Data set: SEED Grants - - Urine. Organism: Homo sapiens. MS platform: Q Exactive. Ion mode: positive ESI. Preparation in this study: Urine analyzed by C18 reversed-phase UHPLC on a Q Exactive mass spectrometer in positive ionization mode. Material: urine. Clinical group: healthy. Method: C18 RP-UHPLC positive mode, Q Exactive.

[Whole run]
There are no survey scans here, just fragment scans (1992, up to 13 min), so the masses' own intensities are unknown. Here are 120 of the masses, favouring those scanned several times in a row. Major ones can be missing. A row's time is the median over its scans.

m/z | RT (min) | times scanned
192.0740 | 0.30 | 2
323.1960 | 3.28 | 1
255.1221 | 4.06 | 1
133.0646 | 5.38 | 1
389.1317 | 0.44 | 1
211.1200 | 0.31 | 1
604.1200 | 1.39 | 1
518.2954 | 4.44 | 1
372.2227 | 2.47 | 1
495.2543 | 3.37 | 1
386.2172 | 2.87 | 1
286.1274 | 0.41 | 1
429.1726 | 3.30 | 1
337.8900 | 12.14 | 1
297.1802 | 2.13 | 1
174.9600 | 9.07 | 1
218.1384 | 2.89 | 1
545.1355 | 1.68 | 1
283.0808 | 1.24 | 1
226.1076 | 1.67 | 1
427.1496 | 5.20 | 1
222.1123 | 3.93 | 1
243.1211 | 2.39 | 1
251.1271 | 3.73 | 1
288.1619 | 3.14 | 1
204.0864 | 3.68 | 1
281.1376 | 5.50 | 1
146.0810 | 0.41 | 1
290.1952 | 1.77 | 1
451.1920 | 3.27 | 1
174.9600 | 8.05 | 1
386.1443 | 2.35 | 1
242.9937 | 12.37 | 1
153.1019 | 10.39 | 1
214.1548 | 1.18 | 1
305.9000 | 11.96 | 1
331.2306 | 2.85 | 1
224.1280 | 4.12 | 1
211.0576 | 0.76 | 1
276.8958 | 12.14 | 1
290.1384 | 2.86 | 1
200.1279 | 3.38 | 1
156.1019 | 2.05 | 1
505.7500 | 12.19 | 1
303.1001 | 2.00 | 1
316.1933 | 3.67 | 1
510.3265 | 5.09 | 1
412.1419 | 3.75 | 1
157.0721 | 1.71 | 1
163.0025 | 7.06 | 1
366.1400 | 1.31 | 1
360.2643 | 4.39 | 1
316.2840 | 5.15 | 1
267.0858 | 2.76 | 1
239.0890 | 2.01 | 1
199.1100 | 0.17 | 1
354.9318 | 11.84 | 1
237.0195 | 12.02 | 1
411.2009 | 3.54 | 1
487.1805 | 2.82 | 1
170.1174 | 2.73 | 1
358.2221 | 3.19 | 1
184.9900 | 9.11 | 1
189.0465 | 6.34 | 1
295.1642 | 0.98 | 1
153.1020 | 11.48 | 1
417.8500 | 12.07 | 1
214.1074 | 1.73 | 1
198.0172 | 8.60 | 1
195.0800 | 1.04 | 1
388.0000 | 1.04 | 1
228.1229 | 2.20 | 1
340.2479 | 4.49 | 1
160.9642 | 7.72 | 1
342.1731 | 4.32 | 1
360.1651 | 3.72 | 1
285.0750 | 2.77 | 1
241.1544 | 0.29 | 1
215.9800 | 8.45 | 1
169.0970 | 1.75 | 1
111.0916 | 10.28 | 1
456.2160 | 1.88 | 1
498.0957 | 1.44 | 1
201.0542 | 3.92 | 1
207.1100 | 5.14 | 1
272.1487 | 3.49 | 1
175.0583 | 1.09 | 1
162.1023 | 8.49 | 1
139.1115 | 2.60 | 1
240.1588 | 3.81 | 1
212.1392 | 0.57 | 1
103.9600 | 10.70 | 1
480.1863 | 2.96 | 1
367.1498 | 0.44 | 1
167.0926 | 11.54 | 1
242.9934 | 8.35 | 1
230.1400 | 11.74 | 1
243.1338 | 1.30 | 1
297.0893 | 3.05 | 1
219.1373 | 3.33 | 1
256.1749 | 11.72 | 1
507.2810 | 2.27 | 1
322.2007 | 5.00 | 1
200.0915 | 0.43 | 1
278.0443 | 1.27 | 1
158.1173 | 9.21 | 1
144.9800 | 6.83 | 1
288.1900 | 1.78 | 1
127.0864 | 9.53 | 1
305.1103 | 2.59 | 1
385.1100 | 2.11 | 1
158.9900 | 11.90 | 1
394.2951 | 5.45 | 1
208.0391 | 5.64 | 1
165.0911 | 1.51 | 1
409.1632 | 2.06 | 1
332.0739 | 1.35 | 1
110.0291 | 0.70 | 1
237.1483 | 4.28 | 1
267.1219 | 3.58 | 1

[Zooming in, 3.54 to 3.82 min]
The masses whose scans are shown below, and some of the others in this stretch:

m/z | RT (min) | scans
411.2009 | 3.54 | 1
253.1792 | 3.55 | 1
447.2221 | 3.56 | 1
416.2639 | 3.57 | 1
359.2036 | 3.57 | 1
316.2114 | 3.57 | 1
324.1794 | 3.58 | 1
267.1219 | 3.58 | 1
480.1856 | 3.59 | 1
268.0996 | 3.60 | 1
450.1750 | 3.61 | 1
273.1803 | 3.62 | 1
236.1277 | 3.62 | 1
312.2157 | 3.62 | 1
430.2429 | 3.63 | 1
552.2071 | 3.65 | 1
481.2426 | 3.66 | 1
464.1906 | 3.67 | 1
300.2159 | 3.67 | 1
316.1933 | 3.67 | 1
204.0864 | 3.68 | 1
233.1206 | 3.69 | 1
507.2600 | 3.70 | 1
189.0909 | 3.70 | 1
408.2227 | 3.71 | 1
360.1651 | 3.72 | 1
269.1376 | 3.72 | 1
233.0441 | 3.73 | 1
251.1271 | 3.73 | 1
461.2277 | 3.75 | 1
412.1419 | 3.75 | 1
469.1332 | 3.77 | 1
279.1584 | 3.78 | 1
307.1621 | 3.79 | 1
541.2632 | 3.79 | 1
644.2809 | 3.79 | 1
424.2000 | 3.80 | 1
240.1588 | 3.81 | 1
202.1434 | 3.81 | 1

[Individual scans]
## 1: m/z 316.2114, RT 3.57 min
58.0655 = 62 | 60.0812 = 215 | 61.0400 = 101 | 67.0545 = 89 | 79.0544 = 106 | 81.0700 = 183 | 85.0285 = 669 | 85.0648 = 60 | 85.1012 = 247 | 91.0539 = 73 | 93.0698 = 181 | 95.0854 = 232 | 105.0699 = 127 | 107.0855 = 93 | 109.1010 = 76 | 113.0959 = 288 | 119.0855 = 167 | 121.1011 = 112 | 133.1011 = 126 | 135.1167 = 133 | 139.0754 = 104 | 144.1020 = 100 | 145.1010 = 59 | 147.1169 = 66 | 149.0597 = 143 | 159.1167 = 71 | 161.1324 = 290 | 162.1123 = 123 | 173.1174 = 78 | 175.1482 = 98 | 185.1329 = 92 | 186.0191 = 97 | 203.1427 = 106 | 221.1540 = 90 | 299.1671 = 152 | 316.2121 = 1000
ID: Level 3: CAR 9:1;O | C16H29NO5 | [M+H]+.
Peak assignments:
- 58.0655 C3H8N+
- 60.0812 C3H10N+
- 67.0545 C5H7+
- 79.0544 C6H7+
- 81.0700 C6H9+
- 85.0285 C4H5O2+
- 85.0648 C5H9O+
- 85.1012 C6H13+
- 91.0539 C7H7+
- 93.0698 C7H9+
- 95.0854 C7H11+
- 105.0699 C8H9+
- 107.0855 C8H11+
- 109.1010 C8H13+
- 113.0959 C7H13O+
- 119.0855 C9H11+
- 121.1011 C9H13+
- 133.1011 C10H13+
- 135.1167 C10H15+
- 139.0754 C8H11O2+
- 144.1020 C7H14NO2+
- 145.1010 C11H13+
- 147.1169 C11H15+
- 149.0597 C9H9O2+
- 159.1167 C12H15+
- 161.1324 C12H17+
- 162.1123 C7H16NO3+
- 173.1174 C9H17O3+
- 175.1482 C13H19+
- 185.1329 C14H17+
- 203.1427 C14H19O+
- 221.1540 C14H21O2+
- 316.2121 C16H30NO5+ (precursor)

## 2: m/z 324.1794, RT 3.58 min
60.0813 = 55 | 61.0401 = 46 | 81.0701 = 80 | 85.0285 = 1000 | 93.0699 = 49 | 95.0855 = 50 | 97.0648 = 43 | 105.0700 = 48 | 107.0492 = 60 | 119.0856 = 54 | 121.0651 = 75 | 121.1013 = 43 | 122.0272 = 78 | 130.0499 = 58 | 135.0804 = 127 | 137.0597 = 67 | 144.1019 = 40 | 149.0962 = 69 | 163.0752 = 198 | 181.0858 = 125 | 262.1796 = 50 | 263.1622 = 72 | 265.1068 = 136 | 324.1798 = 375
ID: Ion formula C17H26NO5+; adduct and structure open. Class: Fatty Acyls.
Peak assignments:
- 60.0813 C3H10N+
- 81.0701 C6H9+
- 85.0285 C4H5O2+
- 93.0699 C7H9+
- 95.0855 C7H11+
- 97.0648 C6H9O+
- 105.0700 C8H9+
- 107.0492 C7H7O+
- 119.0856 C9H11+
- 121.0651 C8H9O+
- 121.1013 C9H13+
- 130.0499 C5H8NO3+
- 135.0804 C9H11O+
- 137.0597 C8H9O2+
- 144.1019 C7H14NO2+
- 149.0962 C10H13O+
- 163.0752 C10H11O2+
- 181.0858 C10H13O3+
- 262.1796 C16H24NO2+ loss of CH2O3
- 265.1068 C14H17O5+ loss of C3H9N
- 324.1798 C17H26NO5+ (precursor)

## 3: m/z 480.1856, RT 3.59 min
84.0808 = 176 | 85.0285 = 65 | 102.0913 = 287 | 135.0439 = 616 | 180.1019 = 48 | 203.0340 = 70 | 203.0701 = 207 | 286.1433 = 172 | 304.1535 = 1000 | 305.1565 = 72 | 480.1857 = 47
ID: Likely formula C23H29NO10 ([M+H]+, ion C23H30NO10+).
Peak assignments:
- 84.0808 C5H10N+
- 85.0285 C4H5O2+
- 102.0913 C5H12NO+
- 135.0439 C8H7O2+
- 180.1019 C10H14NO2+
- 203.0340 C11H7O4+
- 203.0701 C12H11O3+
- 286.1433 C17H20NO3+
- 304.1535 C17H22NO4+
- 480.1857 C23H30NO10+ (precursor)

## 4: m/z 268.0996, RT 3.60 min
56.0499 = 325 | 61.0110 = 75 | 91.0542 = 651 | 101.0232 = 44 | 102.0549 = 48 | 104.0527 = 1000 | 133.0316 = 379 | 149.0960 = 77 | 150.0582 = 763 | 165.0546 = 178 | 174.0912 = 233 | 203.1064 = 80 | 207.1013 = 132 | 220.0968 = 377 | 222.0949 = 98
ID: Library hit: CSCCC(NC(=O)Cc1ccccc1)C(=O)O; C13H17NO3S; [M+H]+.
Peak assignments:
- 56.0499 C3H6N+
- 61.0110 C2H5S+
- 91.0542 C7H7+ benzyl/tropylium
- 102.0549 C4H8NO2+
- 104.0527 C4H10NS+
- 133.0316 C5H9O2S+ from *C(CCSC)C(=O)O
- 150.0582 C5H12NO2S+ from *NC(CCSC)C(=O)O
- 174.0912 C11H12NO+ loss of C2H6O2S
- 220.0968 C12H14NO3+ loss of CH4S
- 222.0949 C12H16NOS+ loss of CH2O2

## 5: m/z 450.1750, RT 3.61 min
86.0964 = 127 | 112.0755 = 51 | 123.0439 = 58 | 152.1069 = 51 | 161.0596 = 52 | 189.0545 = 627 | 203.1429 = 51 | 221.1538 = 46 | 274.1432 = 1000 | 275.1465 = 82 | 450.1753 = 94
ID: Likely formula C22H27NO9 ([M+H]+, ion C22H28NO9+). Class: Organooxygen compounds.
Possible structures for C22H27NO9 [M+H]+ (probability):
- O=C(O)C1OC(Oc2cc(C=CC=CC(=O)N3CCCCC3)ccc2O)C(O)C(O)C1O, p=17%
- O=C(O)C1OC(Oc2ccc(C=CC=CC(=O)N3CCCCC3)cc2O)C(O)C(O)C1O (in silico), p=6%
- not listed, p=77%
Peak assignments:
- 86.0964 C5H12N+
- 112.0755 C6H10NO+
- 123.0439 C7H7O2+
- 152.1069 C9H14NO+
- 161.0596 C10H9O2+
- 189.0545 C11H9O3+
- 203.1429 C14H19O+
- 221.1538 C14H21O2+
- 274.1432 C16H20NO3+
- 450.1753 C22H28NO9+ (precursor)

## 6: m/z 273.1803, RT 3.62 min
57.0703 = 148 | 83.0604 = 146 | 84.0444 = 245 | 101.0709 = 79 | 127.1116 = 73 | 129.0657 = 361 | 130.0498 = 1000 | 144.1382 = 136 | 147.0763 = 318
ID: Level 2: C13H24N2O4 | [M+H]+ | CCCCCCCC(=O)NC(CCC(N)=O)C(=O)O.
Peak assignments:
- 57.0703 C4H9+ from *CCCC
- 83.0604 C4H7N2+
- 84.0444 C4H6NO+
- 101.0709 C4H9N2O+
- 127.1116 C8H15O+ from *C(=O)CCCCCCC
- 129.0657 C5H9N2O2+
- 130.0498 C5H8NO3+ from *C(CCC(N)=O)C(=O)O
- 144.1382 C8H18NO+ from *NC(=O)CCCCCCC
- 147.0763 C5H11N2O3+ from *NC(CCC(N)=O)C(=O)O

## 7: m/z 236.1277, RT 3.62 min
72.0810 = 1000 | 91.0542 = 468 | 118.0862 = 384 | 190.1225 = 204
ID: Level 2: C13H17NO3 | [M+H]+ | CC(C)C(NC(=O)Cc1ccccc1)C(=O)O.
Peak assignments:
- 72.0810 C4H10N+ valine immonium
- 91.0542 C7H7+ benzyl/tropylium
- 118.0862 C5H12NO2+ from *NC(C(=O)O)C(C)C
- 190.1225 C12H16NO+ loss of CH2O2

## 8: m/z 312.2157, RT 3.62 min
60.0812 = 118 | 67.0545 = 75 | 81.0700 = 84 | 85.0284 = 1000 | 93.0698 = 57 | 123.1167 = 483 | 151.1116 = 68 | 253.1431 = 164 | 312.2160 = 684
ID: Fragments are those of a acylcarnitine. Mass fits CAR 10:2, C17H29NO4, as [M+H]+.
Peak assignments:
- 60.0812 C3H10N+
- 67.0545 C5H7+
- 81.0700 C6H9+
- 85.0284 C4H5O2+
- 93.0698 C7H9+
- 123.1167 C9H15+
- 151.1116 C10H15O+
- 253.1431 C14H21O4+ loss of C3H9N
- 312.2160 C17H30NO4+ (precursor)

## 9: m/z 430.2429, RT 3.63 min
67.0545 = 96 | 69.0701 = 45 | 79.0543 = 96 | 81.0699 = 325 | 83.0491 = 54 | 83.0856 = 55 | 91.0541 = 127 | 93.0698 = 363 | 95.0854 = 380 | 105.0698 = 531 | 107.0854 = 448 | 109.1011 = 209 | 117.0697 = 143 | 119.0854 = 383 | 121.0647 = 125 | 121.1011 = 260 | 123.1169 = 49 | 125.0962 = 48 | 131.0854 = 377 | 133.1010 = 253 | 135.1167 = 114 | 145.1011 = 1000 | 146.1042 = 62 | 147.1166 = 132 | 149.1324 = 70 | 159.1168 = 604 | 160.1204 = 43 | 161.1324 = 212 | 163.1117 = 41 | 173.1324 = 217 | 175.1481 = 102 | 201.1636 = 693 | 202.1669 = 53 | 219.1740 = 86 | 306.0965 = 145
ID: Likely formula C21H32O8 ([M+NH4]+, ion C21H36NO8+).
Peak assignments:
- 67.0545 C5H7+
- 69.0701 C5H9+
- 79.0543 C6H7+
- 81.0699 C6H9+
- 83.0491 C5H7O+
- 83.0856 C6H11+
- 91.0541 C7H7+
- 93.0698 C7H9+
- 95.0854 C7H11+
- 105.0698 C8H9+
- 107.0854 C8H11+
- 109.1011 C8H13+
- 117.0697 C9H9+
- 119.0854 C9H11+
- 121.0647 C8H9O+
- 121.1011 C9H13+
- 123.1169 C9H15+
- 125.0962 C8H13O+
- 131.0854 C10H11+
- 133.1010 C10H13+
- 135.1167 C10H15+
- 145.1011 C11H13+
- 147.1166 C11H15+
- 149.1324 C11H17+
- 159.1168 C12H15+
- 161.1324 C12H17+
- 163.1117 C11H15O+
- 173.1324 C13H17+
- 175.1481 C13H19+
- 201.1636 C15H21+
- 219.1740 C15H23O+

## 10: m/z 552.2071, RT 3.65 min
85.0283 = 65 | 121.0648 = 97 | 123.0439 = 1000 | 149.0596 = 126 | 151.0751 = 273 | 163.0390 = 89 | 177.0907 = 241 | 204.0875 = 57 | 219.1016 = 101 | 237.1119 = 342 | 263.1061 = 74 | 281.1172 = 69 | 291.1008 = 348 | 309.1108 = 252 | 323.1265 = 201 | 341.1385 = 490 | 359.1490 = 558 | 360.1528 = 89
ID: Likely formula C26H30O12 ([M+NH4]+, ion C26H34NO12+). Class: Lignan glycosides.
Peak assignments:
- 85.0283 C4H5O2+
- 121.0648 C8H9O+
- 123.0439 C7H7O2+
- 149.0596 C9H9O2+
- 151.0751 C9H11O2+
- 163.0390 C9H7O3+
- 177.0907 C11H13O2+
- 204.0875 C8H14NO5+
- 219.1016 C13H15O3+
- 237.1119 C13H17O4+
- 263.1061 C18H15O2+
- 281.1172 C18H17O3+
- 291.1008 C19H15O3+
- 309.1108 C19H17O4+
- 323.1265 C20H19O4+
- 341.1385 C20H21O5+
- 359.1490 C20H23O6+

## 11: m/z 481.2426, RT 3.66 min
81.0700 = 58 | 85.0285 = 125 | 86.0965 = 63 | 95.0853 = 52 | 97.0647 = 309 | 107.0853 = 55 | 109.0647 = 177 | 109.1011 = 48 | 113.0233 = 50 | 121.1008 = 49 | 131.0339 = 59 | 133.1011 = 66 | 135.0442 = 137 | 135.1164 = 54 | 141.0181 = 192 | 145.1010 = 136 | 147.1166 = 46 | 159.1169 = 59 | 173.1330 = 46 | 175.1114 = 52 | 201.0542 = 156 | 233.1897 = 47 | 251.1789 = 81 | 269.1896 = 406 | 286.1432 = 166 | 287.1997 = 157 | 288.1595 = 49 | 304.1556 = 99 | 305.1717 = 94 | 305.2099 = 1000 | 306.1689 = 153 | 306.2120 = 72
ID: Likely formula C25H36O9 ([M+H]+, ion C25H37O9+). Class: Steroids and steroid derivatives.
Peak assignments:
- 81.0700 C6H9+
- 85.0285 C4H5O2+
- 95.0853 C7H11+
- 97.0647 C6H9O+
- 107.0853 C8H11+
- 109.0647 C7H9O+
- 109.1011 C8H13+
- 113.0233 C5H5O3+
- 121.1008 C9H13+
- 131.0339 C5H7O4+
- 133.1011 C10H13+
- 135.0442 C8H7O2+
- 135.1164 C10H15+
- 141.0181 C6H5O4+
- 145.1010 C11H13+
- 147.1166 C11H15+
- 159.1169 C12H15+
- 173.1330 C13H17+
- 175.1114 C12H15O+
- 201.0542 C12H9O3+
- 233.1897 C16H25O+
- 251.1789 C19H23+
- 269.1896 C19H25O+
- 287.1997 C19H27O2+
- 305.2099 C19H29O3+

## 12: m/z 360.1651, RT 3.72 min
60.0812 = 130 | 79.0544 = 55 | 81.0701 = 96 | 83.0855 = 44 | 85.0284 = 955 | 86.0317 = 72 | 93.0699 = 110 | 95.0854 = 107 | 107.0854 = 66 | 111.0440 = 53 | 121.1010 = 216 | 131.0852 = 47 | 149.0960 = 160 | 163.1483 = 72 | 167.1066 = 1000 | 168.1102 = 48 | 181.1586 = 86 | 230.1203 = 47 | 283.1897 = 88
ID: Likely formula C16H22O8 ([M+NH4]+, ion C16H26NO8+).
Peak assignments:
- 79.0544 C6H7+
- 81.0701 C6H9+
- 83.0855 C6H11+
- 85.0284 C4H5O2+
- 93.0699 C7H9+
- 95.0854 C7H11+
- 107.0854 C8H11+
- 111.0440 C6H7O2+
- 121.1010 C9H13+
- 131.0852 C10H11+
- 149.0960 C10H13O+
- 163.1483 C12H19+
- 167.1066 C10H15O2+
- 181.1586 C12H21O+

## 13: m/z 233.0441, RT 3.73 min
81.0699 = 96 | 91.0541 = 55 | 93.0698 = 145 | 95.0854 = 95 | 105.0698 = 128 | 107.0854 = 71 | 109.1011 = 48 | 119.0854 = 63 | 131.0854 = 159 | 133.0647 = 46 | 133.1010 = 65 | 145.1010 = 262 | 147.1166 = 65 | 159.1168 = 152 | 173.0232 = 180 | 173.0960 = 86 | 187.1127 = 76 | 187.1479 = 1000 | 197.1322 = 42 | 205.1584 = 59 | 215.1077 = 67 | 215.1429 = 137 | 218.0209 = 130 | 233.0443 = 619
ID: Tentative composition C12H9O5+. This spectrum alone may not be enough to confirm it.

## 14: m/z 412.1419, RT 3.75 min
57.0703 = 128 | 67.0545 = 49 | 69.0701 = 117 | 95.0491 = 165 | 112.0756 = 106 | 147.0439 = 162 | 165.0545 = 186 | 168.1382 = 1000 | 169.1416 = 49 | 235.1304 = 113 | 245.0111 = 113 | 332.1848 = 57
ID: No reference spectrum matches. Formula candidates: C22H23ClN3O3+, score 0.19. Low-mass fragments fit 168.1382 C10H18NO+, 112.0756 C6H10NO+, 95.0491 C6H7O+, 69.0701 C5H9+, 57.0703 C4H9+.

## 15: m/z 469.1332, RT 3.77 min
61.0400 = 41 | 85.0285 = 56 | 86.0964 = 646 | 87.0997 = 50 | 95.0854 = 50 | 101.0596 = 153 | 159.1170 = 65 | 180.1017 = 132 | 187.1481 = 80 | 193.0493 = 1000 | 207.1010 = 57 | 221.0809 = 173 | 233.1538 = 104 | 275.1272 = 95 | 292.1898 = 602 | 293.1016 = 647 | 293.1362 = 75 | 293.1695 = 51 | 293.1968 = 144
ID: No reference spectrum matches. No confident formula. Neutral losses: C6H8O6 to 293.1016. Low-mass fragments fit 159.1170 C12H15+, 101.0596 C5H9O2+, 86.0964 C5H12N+, 85.0285 C4H5O2+. Commonly read as 86.0964 (leucine or isoleucine immonium), though other structures fit.

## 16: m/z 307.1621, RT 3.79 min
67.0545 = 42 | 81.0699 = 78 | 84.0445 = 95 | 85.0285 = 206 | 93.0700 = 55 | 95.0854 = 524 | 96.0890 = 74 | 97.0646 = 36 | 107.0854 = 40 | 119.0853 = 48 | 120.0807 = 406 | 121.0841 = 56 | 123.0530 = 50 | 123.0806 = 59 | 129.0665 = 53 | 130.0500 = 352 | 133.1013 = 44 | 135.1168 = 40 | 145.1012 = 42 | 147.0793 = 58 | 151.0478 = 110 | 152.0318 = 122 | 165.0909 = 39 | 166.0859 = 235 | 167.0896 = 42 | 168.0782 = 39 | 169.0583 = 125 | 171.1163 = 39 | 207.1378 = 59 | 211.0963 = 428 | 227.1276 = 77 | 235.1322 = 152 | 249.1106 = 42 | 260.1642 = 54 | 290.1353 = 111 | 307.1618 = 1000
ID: Likely formula C14H24N2O4 ([M+Na]+, ion C14H24N2NaO4+). Class: Carboxylic acids and derivatives.
Peak assignments:
- 67.0545 C5H7+
- 81.0699 C6H9+
- 84.0445 C4H6NO+
- 85.0285 C4H5O2+
- 93.0700 C7H9+
- 95.0854 C7H11+
- 97.0646 C6H9O+
- 107.0854 C8H11+
- 119.0853 C9H11+
- 120.0807 C8H10N+
- 123.0530 C4H8N2NaO+
- 123.0806 C8H11O+
- 130.0500 C5H8NO3+
- 133.1013 C10H13+
- 135.1168 C10H15+
- 145.1012 C11H13+
- 151.0478 C5H8N2NaO2+
- 152.0318 C5H7NNaO3+
- 165.0909 C10H13O2+
- 166.0859 C9H12NO2+
- 169.0583 C5H10N2NaO3+
- 171.1163 C13H15+
- 207.1378 C13H19O2+
- 211.0963 C11H15O4+ loss of C3H9N2Na
- 227.1276 C12H19O4+ loss of C2H5N2Na
- 235.1322 C14H19O3+
- 249.1106 C12H18NaO4+ loss of C2H6N2
- 290.1353 C14H21NNaO4+ loss of NH3
- 307.1618 C14H24N2NaO4+ (precursor)

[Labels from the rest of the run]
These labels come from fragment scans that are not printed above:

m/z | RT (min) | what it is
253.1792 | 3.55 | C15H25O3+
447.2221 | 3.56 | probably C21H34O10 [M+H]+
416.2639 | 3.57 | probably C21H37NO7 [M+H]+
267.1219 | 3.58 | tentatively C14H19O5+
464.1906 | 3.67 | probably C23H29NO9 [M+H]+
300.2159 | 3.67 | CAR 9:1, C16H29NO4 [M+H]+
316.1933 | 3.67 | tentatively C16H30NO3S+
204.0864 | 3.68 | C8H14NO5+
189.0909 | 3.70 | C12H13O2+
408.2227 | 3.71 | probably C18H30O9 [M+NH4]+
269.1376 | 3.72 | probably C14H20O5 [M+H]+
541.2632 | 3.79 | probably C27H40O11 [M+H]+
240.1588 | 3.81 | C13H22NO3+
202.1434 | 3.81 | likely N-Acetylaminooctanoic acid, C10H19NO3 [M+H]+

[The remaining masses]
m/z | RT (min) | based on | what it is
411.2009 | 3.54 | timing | probably [M+H-2H2O]+ of the molecule that gives 447.2221 (C21H34O10)
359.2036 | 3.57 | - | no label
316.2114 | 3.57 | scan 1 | CAR 9:1;O, C16H29NO5 [M+H]+
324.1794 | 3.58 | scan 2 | C17H26NO5+
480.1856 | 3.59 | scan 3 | probably C23H29NO10 [M+H]+
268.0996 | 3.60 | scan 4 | putatively CSCCC(NC(=O)Cc1ccccc1)C(=O)O, C13H17NO3S [M+H]+
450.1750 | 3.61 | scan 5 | probably C22H27NO9 [M+H]+
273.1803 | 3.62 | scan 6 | putatively CCCCCCCC(=O)NC(CCC(N)=O)C(=O)O, C13H24N2O4 [M+H]+
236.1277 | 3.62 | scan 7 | putatively CC(C)C(NC(=O)Cc1ccccc1)C(=O)O, C13H17NO3 [M+H]+
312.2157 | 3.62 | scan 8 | CAR 10:2, C17H29NO4 [M+H]+
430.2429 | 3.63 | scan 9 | probably C21H32O8 [M+NH4]+
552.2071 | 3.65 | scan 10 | probably C26H30O12 [M+NH4]+
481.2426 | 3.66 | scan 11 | probably C25H36O9 [M+H]+
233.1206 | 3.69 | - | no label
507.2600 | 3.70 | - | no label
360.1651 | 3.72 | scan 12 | probably C16H22O8 [M+NH4]+
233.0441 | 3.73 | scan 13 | tentatively C12H9O5+
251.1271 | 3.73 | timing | probably [M+H-H2O]+ of the molecule that gives 269.1376 (C14H20O5)
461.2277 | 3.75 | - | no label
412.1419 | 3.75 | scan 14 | no label
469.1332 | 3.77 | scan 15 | no label
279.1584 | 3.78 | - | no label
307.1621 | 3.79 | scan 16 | probably C14H24N2O4 [M+Na]+
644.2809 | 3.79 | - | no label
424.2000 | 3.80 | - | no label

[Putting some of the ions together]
- At 3.56 min, 2 masses probably come from one molecule, C21H34O10: 447.2221 [M+H]+ and 411.2009 [M+H-2H2O]+.
- At 3.72 min, 2 masses probably come from one molecule, C14H20O5: 269.1376 [M+H]+ and 251.1271 [M+H-H2O]+.